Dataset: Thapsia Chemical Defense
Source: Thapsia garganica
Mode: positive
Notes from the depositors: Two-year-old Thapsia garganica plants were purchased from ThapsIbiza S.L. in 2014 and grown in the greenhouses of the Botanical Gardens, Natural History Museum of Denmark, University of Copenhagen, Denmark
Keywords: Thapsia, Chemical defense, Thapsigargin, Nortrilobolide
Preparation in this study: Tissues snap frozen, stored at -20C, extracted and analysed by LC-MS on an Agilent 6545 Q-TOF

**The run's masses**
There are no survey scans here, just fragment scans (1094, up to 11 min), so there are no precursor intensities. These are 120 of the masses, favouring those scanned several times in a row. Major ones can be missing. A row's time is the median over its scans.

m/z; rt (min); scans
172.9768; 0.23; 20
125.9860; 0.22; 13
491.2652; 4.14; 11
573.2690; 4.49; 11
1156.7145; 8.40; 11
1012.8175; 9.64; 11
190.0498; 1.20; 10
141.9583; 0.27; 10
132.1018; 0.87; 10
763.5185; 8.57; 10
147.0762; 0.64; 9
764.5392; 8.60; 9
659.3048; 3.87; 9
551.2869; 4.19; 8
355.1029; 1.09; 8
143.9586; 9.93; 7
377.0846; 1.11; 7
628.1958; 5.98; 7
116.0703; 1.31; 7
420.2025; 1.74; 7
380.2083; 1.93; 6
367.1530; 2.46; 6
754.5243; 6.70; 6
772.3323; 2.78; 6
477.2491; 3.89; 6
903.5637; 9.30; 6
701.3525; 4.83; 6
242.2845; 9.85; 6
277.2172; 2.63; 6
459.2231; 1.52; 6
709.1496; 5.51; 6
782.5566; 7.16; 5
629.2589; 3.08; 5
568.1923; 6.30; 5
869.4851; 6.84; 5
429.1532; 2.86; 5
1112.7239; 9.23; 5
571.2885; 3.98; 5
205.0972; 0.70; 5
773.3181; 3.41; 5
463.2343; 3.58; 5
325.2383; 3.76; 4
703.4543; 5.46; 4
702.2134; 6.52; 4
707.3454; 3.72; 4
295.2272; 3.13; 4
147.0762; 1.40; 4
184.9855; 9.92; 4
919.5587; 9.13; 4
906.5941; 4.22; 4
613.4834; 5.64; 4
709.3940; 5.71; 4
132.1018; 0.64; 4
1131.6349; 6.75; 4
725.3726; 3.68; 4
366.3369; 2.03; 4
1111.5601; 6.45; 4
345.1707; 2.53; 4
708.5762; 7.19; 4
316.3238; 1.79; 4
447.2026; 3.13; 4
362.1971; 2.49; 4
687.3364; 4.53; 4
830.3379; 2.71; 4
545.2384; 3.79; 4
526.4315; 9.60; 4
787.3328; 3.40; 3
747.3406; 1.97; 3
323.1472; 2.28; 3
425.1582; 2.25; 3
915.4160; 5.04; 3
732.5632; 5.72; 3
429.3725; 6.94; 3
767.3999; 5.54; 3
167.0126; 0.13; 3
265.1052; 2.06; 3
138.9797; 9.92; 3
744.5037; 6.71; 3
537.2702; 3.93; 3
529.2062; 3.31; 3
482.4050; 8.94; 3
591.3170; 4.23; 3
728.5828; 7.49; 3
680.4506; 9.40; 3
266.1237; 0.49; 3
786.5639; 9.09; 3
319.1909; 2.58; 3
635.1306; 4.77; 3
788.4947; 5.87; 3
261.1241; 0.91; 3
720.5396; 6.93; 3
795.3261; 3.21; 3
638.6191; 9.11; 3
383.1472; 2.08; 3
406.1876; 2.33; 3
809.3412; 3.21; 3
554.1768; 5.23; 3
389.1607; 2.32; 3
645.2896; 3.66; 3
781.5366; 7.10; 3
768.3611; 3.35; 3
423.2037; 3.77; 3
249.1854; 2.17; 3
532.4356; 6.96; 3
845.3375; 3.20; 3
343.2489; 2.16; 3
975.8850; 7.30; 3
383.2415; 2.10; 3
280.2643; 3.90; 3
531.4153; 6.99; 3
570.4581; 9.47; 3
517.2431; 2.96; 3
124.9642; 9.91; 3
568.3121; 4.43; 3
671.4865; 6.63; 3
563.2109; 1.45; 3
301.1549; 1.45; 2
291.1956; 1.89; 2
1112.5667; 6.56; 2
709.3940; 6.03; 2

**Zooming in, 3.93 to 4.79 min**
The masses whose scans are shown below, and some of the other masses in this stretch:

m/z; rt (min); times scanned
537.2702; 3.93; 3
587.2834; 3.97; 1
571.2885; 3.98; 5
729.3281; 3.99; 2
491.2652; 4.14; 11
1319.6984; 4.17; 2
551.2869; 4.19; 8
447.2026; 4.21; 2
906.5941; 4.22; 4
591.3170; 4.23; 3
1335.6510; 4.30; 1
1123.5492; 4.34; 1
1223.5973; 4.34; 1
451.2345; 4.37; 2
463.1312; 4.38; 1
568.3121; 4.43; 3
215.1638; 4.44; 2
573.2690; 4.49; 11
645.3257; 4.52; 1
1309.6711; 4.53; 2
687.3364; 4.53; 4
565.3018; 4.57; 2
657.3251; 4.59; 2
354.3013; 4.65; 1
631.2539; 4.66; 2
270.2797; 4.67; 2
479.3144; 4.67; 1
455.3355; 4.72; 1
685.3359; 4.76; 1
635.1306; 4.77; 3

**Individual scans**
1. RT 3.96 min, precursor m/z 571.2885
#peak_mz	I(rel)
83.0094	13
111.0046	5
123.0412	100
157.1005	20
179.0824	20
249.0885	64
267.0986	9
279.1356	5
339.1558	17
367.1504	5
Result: C30H44NaO9+; most likely C30H44O9 as [M+Na]+. No structure assigned.
Candidates for C30H44O9 [M+Na]+, with the chance of each: CC=C(C)C(=O)OC1C(C)=C2C(C1OC(=O)CCCCCCC)C(C)(OC(C)=O)CCC1(O)C(C)C(=O)OC21 49%; something else 51%
Peaks: m/z 83.0094 C2H4NaO2+; m/z 111.0046 C3H4NaO3+; m/z 123.0412 C5H8NaO2+; m/z 157.1005 C12H13+; m/z 249.0885 C15H14NaO2+; m/z 267.0986 C15H16NaO3+; m/z 279.1356 C17H20NaO2+; m/z 339.1558 C19H24NaO4+; m/z 367.1504 C20H24NaO5+

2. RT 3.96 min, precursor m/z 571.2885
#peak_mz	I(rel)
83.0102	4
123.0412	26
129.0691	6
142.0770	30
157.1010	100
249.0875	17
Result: Best ion formula, uncertain: C30H44NaO9+. A better scan would help confirm this.
Candidates for C30H44O9 [M+Na]+, with the chance of each: CC=C(C)C(=O)OC1C(C)=C2C(C1OC(=O)CCCCCCC)C(C)(OC(C)=O)CCC1(O)C(C)C(=O)OC21 31%; something else 69%
Peaks: m/z 83.0102 C2H4NaO2+; m/z 123.0412 C5H8NaO2+; m/z 129.0691 C10H9+; m/z 142.0770 C11H10+•; m/z 157.1010 C12H13+; m/z 249.0875 C15H14NaO2+

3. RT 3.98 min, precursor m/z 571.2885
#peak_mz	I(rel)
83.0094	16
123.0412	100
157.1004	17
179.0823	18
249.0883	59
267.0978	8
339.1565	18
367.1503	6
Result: C30H44NaO9+; most likely C30H44O9 as [M+Na]+. No structure assigned.
Candidates for C30H44O9 [M+Na]+, with the chance of each: CC=C(C)C(=O)OC1C(C)=C2C(C1OC(=O)CCCCCCC)C(C)(OC(C)=O)CCC1(O)C(C)C(=O)OC21 49%; something else 51%
Peaks: m/z 83.0094 C2H4NaO2+; m/z 123.0412 C5H8NaO2+; m/z 157.1004 C12H13+; m/z 249.0883 C15H14NaO2+; m/z 267.0978 C15H16NaO3+; m/z 367.1503 C20H24NaO5+

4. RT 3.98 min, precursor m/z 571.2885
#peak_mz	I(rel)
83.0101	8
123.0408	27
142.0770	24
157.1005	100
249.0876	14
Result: Best ion formula, uncertain: C30H44NaO9+. A better scan would help confirm this.
Candidates for C30H44O9 [M+Na]+, with the chance of each: CC=C(C)C(=O)OC1C(C)=C2C(C1OC(=O)CCCCCCC)C(C)(OC(C)=O)CCC1(O)C(C)C(=O)OC21 31%; something else 69%
Peaks: m/z 83.0101 C2H4NaO2+; m/z 123.0408 C5H8NaO2+; m/z 142.0770 C11H10+•; m/z 157.1005 C12H13+; m/z 249.0876 C15H14NaO2+

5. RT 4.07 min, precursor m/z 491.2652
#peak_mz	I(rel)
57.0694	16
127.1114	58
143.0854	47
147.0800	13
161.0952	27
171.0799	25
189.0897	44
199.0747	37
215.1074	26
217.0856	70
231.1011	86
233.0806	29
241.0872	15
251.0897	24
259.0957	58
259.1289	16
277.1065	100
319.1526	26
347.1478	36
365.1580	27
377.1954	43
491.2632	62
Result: C27H39O8+; most likely C27H38O8 as [M+H]+. No structure assigned. A better scan would help confirm this.
Peaks: m/z 57.0694 C4H9+; m/z 127.1114 C8H15O+; m/z 143.0854 C11H11+; m/z 147.0800 C10H11O+; m/z 161.0952 C11H13O+; m/z 171.0799 C12H11O+; m/z 189.0897 C12H13O2+; m/z 199.0747 C13H11O2+; m/z 217.0856 C13H13O3+; m/z 231.1011 C14H15O3+; m/z 233.0806 C13H13O4+; m/z 251.0897 C13H15O5+; m/z 259.0957 C15H15O4+; m/z 277.1065 C15H17O5+; m/z 319.1526 C18H23O5+; m/z 347.1478 C19H23O6+; m/z 365.1580 C19H25O7+; m/z 377.1954 C21H29O6+; m/z 491.2632 C27H39O8+ (precursor)

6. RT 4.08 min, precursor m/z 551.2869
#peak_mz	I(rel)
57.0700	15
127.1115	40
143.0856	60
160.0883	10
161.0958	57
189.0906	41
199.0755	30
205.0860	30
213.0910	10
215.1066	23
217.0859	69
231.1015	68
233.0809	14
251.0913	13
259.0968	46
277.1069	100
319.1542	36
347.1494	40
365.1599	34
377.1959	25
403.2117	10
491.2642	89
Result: C29H43O10+; most likely C29H42O10 as [M+H]+. No structure assigned.
Candidates for C29H44O11 [M+H-H2O]+, with the chance of each: CCCCCCCC(=O)OC1C(O)C(C)=C2C1C(C)(OC(C)=O)CC(OC(=O)CCC)C1(O)C2OC(=O)C1(C)O 11%; something else 89%
Peaks: m/z 57.0700 C4H9+; m/z 127.1115 C8H15O+; m/z 143.0856 C11H11+; m/z 161.0958 C11H13O+; m/z 189.0906 C12H13O2+; m/z 199.0755 C13H11O2+; m/z 205.0860 C12H13O3+; m/z 213.0910 C14H13O2+; m/z 215.1066 C14H15O2+; m/z 217.0859 C13H13O3+; m/z 231.1015 C14H15O3+; m/z 233.0809 C13H13O4+; m/z 251.0913 C13H15O5+; m/z 259.0968 C15H15O4+; m/z 277.1069 C15H17O5+; m/z 319.1542 C18H23O5+; m/z 347.1494 C19H23O6+; m/z 365.1599 C19H25O7+; m/z 377.1959 C21H29O6+; m/z 403.2117 C23H31O6+; m/z 491.2642 C27H39O8+ (C2H4O2 lost)

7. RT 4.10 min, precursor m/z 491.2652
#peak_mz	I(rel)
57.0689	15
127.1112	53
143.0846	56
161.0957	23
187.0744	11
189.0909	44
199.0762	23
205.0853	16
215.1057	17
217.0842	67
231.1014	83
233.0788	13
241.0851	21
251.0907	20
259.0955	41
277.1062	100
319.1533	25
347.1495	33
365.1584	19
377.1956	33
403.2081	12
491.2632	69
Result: C27H39O8+; most likely C27H38O8 as [M+H]+. No structure assigned. A better scan would help confirm this.
Peaks: m/z 57.0689 C4H9+; m/z 127.1112 C8H15O+; m/z 143.0846 C11H11+; m/z 161.0957 C11H13O+; m/z 187.0744 C12H11O2+; m/z 189.0909 C12H13O2+; m/z 205.0853 C12H13O3+; m/z 215.1057 C14H15O2+; m/z 231.1014 C14H15O3+; m/z 241.0851 C15H13O3+; m/z 251.0907 C13H15O5+; m/z 259.0955 C15H15O4+; m/z 277.1062 C15H17O5+; m/z 319.1533 C18H23O5+; m/z 347.1495 C19H23O6+; m/z 365.1584 C19H25O7+; m/z 377.1956 C21H29O6+; m/z 491.2632 C27H39O8+ (precursor)

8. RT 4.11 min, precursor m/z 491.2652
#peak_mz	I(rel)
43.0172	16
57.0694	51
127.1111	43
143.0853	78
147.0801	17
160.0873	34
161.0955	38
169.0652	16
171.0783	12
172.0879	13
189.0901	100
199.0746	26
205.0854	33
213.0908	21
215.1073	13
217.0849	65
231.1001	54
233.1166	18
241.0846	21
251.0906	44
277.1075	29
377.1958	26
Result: C27H39O8+; most likely C27H38O8 as [M+H]+. No structure assigned. A better scan would help confirm this.
Peaks: m/z 43.0172 C2H3O+; m/z 57.0694 C4H9+; m/z 127.1111 C8H15O+; m/z 143.0853 C11H11+; m/z 147.0801 C10H11O+; m/z 160.0873 C11H12O+•; m/z 161.0955 C11H13O+; m/z 169.0652 C12H9O+; m/z 172.0879 C12H12O+•; m/z 189.0901 C12H13O2+; m/z 199.0746 C13H11O2+; m/z 205.0854 C12H13O3+; m/z 213.0908 C14H13O2+; m/z 215.1073 C14H15O2+; m/z 217.0849 C13H13O3+; m/z 231.1001 C14H15O3+; m/z 233.1166 C14H17O3+; m/z 241.0846 C15H13O3+; m/z 251.0906 C13H15O5+; m/z 277.1075 C15H17O5+; m/z 377.1958 C21H29O6+

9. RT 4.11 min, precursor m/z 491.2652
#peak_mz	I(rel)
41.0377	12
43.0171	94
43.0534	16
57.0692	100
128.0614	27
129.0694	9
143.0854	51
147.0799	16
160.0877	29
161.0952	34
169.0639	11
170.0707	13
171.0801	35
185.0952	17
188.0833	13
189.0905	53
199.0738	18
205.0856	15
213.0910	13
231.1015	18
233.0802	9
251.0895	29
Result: C27H39O8+; most likely C27H38O8 as [M+H]+. No structure assigned.
Peaks: m/z 41.0377 C3H5+; m/z 43.0171 C2H3O+; m/z 43.0534 C3H7+; m/z 57.0692 C4H9+; m/z 128.0614 C10H8+•; m/z 129.0694 C10H9+; m/z 143.0854 C11H11+; m/z 147.0799 C10H11O+; m/z 160.0877 C11H12O+•; m/z 161.0952 C11H13O+; m/z 169.0639 C12H9O+; m/z 171.0801 C12H11O+; m/z 185.0952 C13H13O+; m/z 188.0833 C12H12O2+•; m/z 189.0905 C12H13O2+; m/z 199.0738 C13H11O2+; m/z 205.0856 C12H13O3+; m/z 213.0910 C14H13O2+; m/z 231.1015 C14H15O3+; m/z 233.0802 C13H13O4+; m/z 251.0895 C13H15O5+

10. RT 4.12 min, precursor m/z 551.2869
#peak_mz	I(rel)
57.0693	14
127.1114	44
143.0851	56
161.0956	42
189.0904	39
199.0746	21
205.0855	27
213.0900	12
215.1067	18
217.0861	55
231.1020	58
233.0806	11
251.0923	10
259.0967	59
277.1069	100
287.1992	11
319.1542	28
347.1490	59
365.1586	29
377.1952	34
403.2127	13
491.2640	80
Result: C29H43O10+; most likely C29H42O10 as [M+H]+. No structure assigned.
Candidates for C29H44O11 [M+H-H2O]+, with the chance of each: CCCCCCCC(=O)OC1C(O)C(C)=C2C1C(C)(OC(C)=O)CC(OC(=O)CCC)C1(O)C2OC(=O)C1(C)O 11%; something else 89%
Peaks: m/z 57.0693 C4H9+; m/z 127.1114 C8H15O+; m/z 143.0851 C11H11+; m/z 161.0956 C11H13O+; m/z 189.0904 C12H13O2+; m/z 199.0746 C13H11O2+; m/z 205.0855 C12H13O3+; m/z 213.0900 C14H13O2+; m/z 215.1067 C14H15O2+; m/z 217.0861 C13H13O3+; m/z 231.1020 C14H15O3+; m/z 233.0806 C13H13O4+; m/z 259.0967 C15H15O4+; m/z 277.1069 C15H17O5+; m/z 287.1992 C19H27O2+; m/z 319.1542 C18H23O5+; m/z 347.1490 C19H23O6+; m/z 365.1586 C19H25O7+; m/z 377.1952 C21H29O6+; m/z 403.2127 C23H31O6+; m/z 491.2640 C27H39O8+ (C2H4O2 lost)

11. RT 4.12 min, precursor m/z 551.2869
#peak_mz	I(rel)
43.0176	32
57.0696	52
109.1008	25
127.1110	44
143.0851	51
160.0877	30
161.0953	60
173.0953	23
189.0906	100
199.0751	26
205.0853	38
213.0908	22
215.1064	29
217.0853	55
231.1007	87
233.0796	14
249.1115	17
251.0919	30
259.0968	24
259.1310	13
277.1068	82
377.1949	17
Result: C29H43O10+; most likely C29H42O10 as [M+H]+. No structure assigned.
Candidates for C29H44O11 [M+H-H2O]+, with the chance of each: CCCCCCCC(=O)OC1C(O)C(C)=C2C1C(C)(OC(C)=O)CC(OC(=O)CCC)C1(O)C2OC(=O)C1(C)O 11%; something else 89%
Peaks: m/z 43.0176 C2H3O+; m/z 57.0696 C4H9+; m/z 109.1008 C8H13+; m/z 127.1110 C8H15O+; m/z 143.0851 C11H11+; m/z 160.0877 C11H12O+•; m/z 161.0953 C11H13O+; m/z 173.0953 C12H13O+; m/z 189.0906 C12H13O2+; m/z 199.0751 C13H11O2+; m/z 205.0853 C12H13O3+; m/z 213.0908 C14H13O2+; m/z 215.1064 C14H15O2+; m/z 217.0853 C13H13O3+; m/z 231.1007 C14H15O3+; m/z 233.0796 C13H13O4+; m/z 249.1115 C14H17O4+; m/z 251.0919 C13H15O5+; m/z 259.0968 C15H15O4+; m/z 259.1310 C16H19O3+; m/z 277.1068 C15H17O5+; m/z 377.1949 C21H29O6+

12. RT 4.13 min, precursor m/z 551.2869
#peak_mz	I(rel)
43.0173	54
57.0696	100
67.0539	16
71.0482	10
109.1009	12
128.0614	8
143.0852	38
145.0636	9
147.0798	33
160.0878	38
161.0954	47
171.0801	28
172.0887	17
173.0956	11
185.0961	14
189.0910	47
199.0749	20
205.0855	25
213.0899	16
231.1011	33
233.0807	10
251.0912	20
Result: Best ion formula, uncertain: C29H43O10+.
Peaks: m/z 43.0173 C2H3O+; m/z 57.0696 C4H9+; m/z 67.0539 C5H7+; m/z 71.0482 C4H7O+; m/z 109.1009 C8H13+; m/z 143.0852 C11H11+; m/z 145.0636 C10H9O+; m/z 147.0798 C10H11O+; m/z 160.0878 C11H12O+•; m/z 161.0954 C11H13O+; m/z 171.0801 C12H11O+; m/z 172.0887 C12H12O+•; m/z 173.0956 C12H13O+; m/z 185.0961 C13H13O+; m/z 189.0910 C12H13O2+; m/z 199.0749 C13H11O2+; m/z 205.0855 C12H13O3+; m/z 213.0899 C14H13O2+; m/z 231.1011 C14H15O3+; m/z 233.0807 C13H13O4+; m/z 251.0912 C13H15O5+

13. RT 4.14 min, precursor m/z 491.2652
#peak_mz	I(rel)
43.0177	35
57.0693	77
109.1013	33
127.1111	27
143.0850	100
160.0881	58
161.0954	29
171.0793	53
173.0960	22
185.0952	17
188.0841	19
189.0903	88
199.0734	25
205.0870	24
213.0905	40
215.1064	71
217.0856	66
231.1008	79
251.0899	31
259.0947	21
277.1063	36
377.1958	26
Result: C27H39O8+; most likely C27H38O8 as [M+H]+. No structure assigned. A better scan would help confirm this.
Peaks: m/z 43.0177 C2H3O+; m/z 57.0693 C4H9+; m/z 109.1013 C8H13+; m/z 127.1111 C8H15O+; m/z 143.0850 C11H11+; m/z 160.0881 C11H12O+•; m/z 161.0954 C11H13O+; m/z 171.0793 C12H11O+; m/z 173.0960 C12H13O+; m/z 185.0952 C13H13O+; m/z 189.0903 C12H13O2+; m/z 213.0905 C14H13O2+; m/z 215.1064 C14H15O2+; m/z 217.0856 C13H13O3+; m/z 231.1008 C14H15O3+; m/z 251.0899 C13H15O5+; m/z 259.0947 C15H15O4+; m/z 277.1063 C15H17O5+; m/z 377.1958 C21H29O6+

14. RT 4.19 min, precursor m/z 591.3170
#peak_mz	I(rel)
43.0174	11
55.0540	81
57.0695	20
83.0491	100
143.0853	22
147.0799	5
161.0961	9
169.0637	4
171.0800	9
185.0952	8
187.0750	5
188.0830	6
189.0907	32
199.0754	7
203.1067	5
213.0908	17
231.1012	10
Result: Ion formula C32H47O10+; adduct and structure open.
Peaks: m/z 43.0174 C2H3O+; m/z 55.0540 C4H7+; m/z 57.0695 C4H9+; m/z 83.0491 C5H7O+; m/z 143.0853 C11H11+; m/z 147.0799 C10H11O+; m/z 161.0961 C11H13O+; m/z 169.0637 C12H9O+; m/z 171.0800 C12H11O+; m/z 185.0952 C13H13O+; m/z 187.0750 C12H11O2+; m/z 189.0907 C12H13O2+; m/z 199.0754 C13H11O2+; m/z 203.1067 C13H15O2+; m/z 213.0908 C14H13O2+; m/z 231.1012 C14H15O3+

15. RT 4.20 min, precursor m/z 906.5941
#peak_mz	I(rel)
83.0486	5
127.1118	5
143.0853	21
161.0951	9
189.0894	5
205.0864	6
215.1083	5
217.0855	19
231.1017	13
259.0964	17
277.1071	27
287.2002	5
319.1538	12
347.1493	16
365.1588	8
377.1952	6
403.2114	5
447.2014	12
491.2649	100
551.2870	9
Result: Fragments with one fitting formula: 143.0853 C11H11+, 127.1118 C8H15O+.

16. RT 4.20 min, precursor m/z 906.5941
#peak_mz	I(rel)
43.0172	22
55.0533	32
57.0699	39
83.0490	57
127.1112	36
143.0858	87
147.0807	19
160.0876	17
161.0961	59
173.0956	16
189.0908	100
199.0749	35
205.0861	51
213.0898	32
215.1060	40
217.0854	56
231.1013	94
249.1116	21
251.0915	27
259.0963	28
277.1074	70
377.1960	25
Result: Fragments with one fitting formula: 143.0858 C11H11+, 83.0490 C5H7O+, 57.0699 C4H9+, 55.0533 C4H7+, 43.0172 C2H3O+.

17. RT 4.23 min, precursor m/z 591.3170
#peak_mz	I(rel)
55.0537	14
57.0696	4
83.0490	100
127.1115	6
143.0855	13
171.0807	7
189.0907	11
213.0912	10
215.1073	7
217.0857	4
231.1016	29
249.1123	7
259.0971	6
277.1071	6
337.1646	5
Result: Best ion formula, uncertain: C32H47O10+.
Peaks: m/z 55.0537 C4H7+; m/z 57.0696 C4H9+; m/z 83.0490 C5H7O+; m/z 127.1115 C8H15O+; m/z 143.0855 C11H11+; m/z 171.0807 C12H11O+; m/z 189.0907 C12H13O2+; m/z 213.0912 C14H13O2+; m/z 215.1073 C14H15O2+; m/z 217.0857 C13H13O3+; m/z 231.1016 C14H15O3+; m/z 249.1123 C14H17O4+; m/z 259.0971 C15H15O4+; m/z 277.1071 C15H17O5+; m/z 337.1646 C18H25O6+

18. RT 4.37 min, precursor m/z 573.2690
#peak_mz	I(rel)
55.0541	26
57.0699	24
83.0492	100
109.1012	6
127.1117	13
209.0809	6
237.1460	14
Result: [M+Na]+ of C29H42O10, probably Neohelmanthicin B, CC=C(C)C(=O)OC(c1cc(OC)c2c(c1)OCO2)C(C)OC(=O)C(C)(O)C(C)OC(=O)CCCCCCC.
Candidates for C29H42O10 [M+Na]+, with the chance of each: Neohelmanthicin B, CC=C(C)C(=O)OC(c1cc(OC)c2c(c1)OCO2)C(C)OC(=O)C(C)(O)C(C)OC(=O)CCCCCCC 77%; something else 23%
Peaks: m/z 55.0541 C4H7+; m/z 57.0699 C4H9+; m/z 83.0492 C5H7O+; m/z 109.1012 C8H13+; m/z 127.1117 C8H15O+; m/z 209.0809 C11H13O4+; m/z 237.1460 C12H22NaO3+

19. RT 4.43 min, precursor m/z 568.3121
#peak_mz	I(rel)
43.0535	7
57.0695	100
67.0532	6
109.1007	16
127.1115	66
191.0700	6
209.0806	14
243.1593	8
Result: Elutes with scan 18, and the two masses fit one molecule, C29H42O10, as [M+Na]+ there and [M+NH4]+ here. That would make the ion C29H46NO10+.
Candidates for C29H42O10 [M+NH4]+, with the chance of each: Neohelmanthicin B, CC=C(C)C(=O)OC(c1cc(OC)c2c(c1)OCO2)C(C)OC(=O)C(C)(O)C(C)OC(=O)CCCCCCC 35%; something else 65%
Peaks: m/z 43.0535 C3H7+; m/z 57.0695 C4H9+; m/z 67.0532 C5H7+; m/z 109.1007 C8H13+; m/z 127.1115 C8H15O+; m/z 191.0700 C11H11O3+; m/z 209.0806 C11H13O4+; m/z 243.1593 C13H23O4+

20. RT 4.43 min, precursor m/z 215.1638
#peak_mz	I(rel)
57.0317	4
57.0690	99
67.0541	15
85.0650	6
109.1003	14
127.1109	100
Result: Ion formula C12H23O3+; adduct and structure open.
Peaks: m/z 57.0690 C4H9+; m/z 67.0541 C5H7+; m/z 85.0650 C5H9O+; m/z 109.1003 C8H13+; m/z 127.1109 C8H15O+ (C4H8O2 lost)

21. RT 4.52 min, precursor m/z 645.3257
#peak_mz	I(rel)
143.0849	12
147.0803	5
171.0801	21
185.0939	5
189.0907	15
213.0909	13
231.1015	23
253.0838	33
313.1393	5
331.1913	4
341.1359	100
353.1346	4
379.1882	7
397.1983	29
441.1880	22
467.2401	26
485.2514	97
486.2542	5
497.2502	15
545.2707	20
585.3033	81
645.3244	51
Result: C33H50NaO11+; most likely C33H50O11 as [M+Na]+. No structure assigned. Class: Carboxylic acids and derivatives.
Candidates for C33H50O11 [M+Na]+, with the chance of each: CC=C(C)C(=O)OC1C(C)=C2C(C1OC(=O)CCCCCCC)C(C)(OC(C)=O)CC(OC(=O)CCC)C1(O)CC(O)OC21 (in silico) 6%; CC=C(C)C(=O)OC1C(C)=C2C(C1OC(=O)CCCCCCC)C(C)(OC(C)=O)CC(OC(=O)CCC)C1(O)C(O)COC21 (in silico) 4%; something else 90%
Peaks: m/z 143.0849 C11H11+; m/z 147.0803 C10H11O+; m/z 171.0801 C12H11O+; m/z 185.0939 C11H14NaO+; m/z 189.0907 C12H13O2+; m/z 213.0909 C14H13O2+; m/z 231.1015 C14H15O3+; m/z 253.0838 C14H14NaO3+; m/z 313.1393 C17H22NaO4+; m/z 331.1913 C20H27O4+; m/z 353.1346 C19H22NaO5+; m/z 379.1882 C22H28NaO4+; m/z 441.1880 C23H30NaO7+; m/z 467.2401 C26H36NaO6+; m/z 497.2502 C27H38NaO7+; m/z 585.3033 C31H46NaO9+ (C2H4O2 lost); m/z 645.3244 C33H50NaO11+ (precursor)

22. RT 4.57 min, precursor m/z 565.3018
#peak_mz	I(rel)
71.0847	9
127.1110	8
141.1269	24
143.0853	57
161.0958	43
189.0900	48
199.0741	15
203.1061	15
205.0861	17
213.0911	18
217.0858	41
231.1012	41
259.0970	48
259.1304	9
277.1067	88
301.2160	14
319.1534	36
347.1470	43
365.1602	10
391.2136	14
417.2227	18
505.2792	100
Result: C30H45O10+; most likely C30H44O10 as [M+H]+. No structure assigned.
Peaks: m/z 71.0847 C5H11+; m/z 127.1110 C8H15O+; m/z 141.1269 C9H17O+; m/z 143.0853 C11H11+; m/z 161.0958 C11H13O+; m/z 189.0900 C12H13O2+; m/z 199.0741 C13H11O2+; m/z 203.1061 C13H15O2+; m/z 205.0861 C12H13O3+; m/z 213.0911 C14H13O2+; m/z 217.0858 C13H13O3+; m/z 231.1012 C14H15O3+; m/z 259.0970 C15H15O4+; m/z 277.1067 C15H17O5+; m/z 301.2160 C20H29O2+; m/z 319.1534 C18H23O5+; m/z 347.1470 C19H23O6+; m/z 365.1602 C19H25O7+; m/z 505.2792 C28H41O8+ (C2H4O2 lost)

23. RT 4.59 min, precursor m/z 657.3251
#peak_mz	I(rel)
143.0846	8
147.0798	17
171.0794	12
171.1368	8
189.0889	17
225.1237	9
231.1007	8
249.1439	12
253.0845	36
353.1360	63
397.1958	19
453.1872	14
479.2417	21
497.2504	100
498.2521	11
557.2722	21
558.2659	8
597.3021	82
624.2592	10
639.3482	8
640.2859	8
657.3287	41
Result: Mass differences fit C2H4O2 to 597.3021. Fragments with one fitting formula: 143.0846 C11H11+.

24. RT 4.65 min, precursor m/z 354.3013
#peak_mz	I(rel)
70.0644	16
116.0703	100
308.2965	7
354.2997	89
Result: C21H40NO3+; most likely C21H39NO3 as [M+H]+. No structure assigned.
Candidates for C21H39NO3 [M+H]+, with the chance of each: N-Palmitoyl proline, CCCCCCCCCCCCCCCC(=O)N1CCCC1C(=O)O 47%; something else 53%
Peaks: m/z 70.0644 C4H8N+; m/z 116.0703 C5H10NO2+; m/z 354.2997 C21H40NO3+ (precursor)

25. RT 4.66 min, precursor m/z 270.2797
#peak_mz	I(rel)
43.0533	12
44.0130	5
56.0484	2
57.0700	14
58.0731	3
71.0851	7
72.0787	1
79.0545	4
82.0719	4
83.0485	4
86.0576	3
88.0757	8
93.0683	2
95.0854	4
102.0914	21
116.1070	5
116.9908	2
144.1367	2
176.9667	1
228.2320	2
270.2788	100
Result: C17H36NO+; most likely C17H35NO as [M+H]+. No structure assigned.
Candidates for C17H35NO [M+H]+, with the chance of each: 4-tridecylmorpholine, CCCCCCCCCCCCCN1CCOCC1 29%; Capsi-amide, CC(=O)NCCCCCCCCCCCCC(C)C 4%; something else 67%
Peaks: m/z 43.0533 C3H7+; m/z 44.0130 CH2NO+; m/z 56.0484 C3H6N+; m/z 57.0700 C4H9+; m/z 71.0851 C5H11+; m/z 79.0545 C6H7+; m/z 83.0485 C5H7O+; m/z 88.0757 C4H10NO+; m/z 95.0854 C7H11+; m/z 102.0914 C5H12NO+; m/z 116.1070 C6H14NO+; m/z 228.2320 C14H30NO+ (C3H6 lost); m/z 270.2788 C17H36NO+ (precursor)

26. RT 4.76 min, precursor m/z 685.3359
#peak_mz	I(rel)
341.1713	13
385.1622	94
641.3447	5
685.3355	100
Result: Formula candidates: C39H50NaO9+ 0.19.

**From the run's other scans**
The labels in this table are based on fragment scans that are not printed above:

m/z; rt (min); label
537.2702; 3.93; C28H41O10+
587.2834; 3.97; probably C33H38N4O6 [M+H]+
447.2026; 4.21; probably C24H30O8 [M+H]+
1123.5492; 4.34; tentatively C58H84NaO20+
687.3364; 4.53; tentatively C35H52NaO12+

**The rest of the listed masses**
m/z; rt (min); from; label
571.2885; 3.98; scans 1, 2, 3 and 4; probably C30H44O9 [M+Na]+
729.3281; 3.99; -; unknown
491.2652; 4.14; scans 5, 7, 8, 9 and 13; probably C27H38O8 [M+H]+
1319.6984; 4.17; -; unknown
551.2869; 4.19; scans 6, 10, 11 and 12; probably C29H42O10 [M+H]+
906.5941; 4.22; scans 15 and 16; unknown
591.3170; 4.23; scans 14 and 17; C32H47O10+
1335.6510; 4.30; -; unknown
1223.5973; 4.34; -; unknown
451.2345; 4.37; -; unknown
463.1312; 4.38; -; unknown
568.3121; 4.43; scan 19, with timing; probably [M+NH4]+ of the molecule that gives 573.2690 (likely Neohelmanthicin B)
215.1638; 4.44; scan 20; C12H23O3+
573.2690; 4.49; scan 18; likely Neohelmanthicin B, C29H42O10 [M+Na]+
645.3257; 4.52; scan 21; probably C33H50O11 [M+Na]+
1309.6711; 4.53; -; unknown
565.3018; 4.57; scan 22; probably C30H44O10 [M+H]+
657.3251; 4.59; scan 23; unknown
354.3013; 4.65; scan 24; probably C21H39NO3 [M+H]+
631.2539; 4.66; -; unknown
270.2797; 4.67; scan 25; probably C17H35NO [M+H]+
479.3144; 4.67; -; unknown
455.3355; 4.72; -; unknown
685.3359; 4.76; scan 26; unknown
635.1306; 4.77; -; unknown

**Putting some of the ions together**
- At 4.49 min, 2 masses probably come from one molecule, likely Neohelmanthicin B (C29H42O10): 573.2690 [M+Na]+ and 568.3121 [M+NH4]+.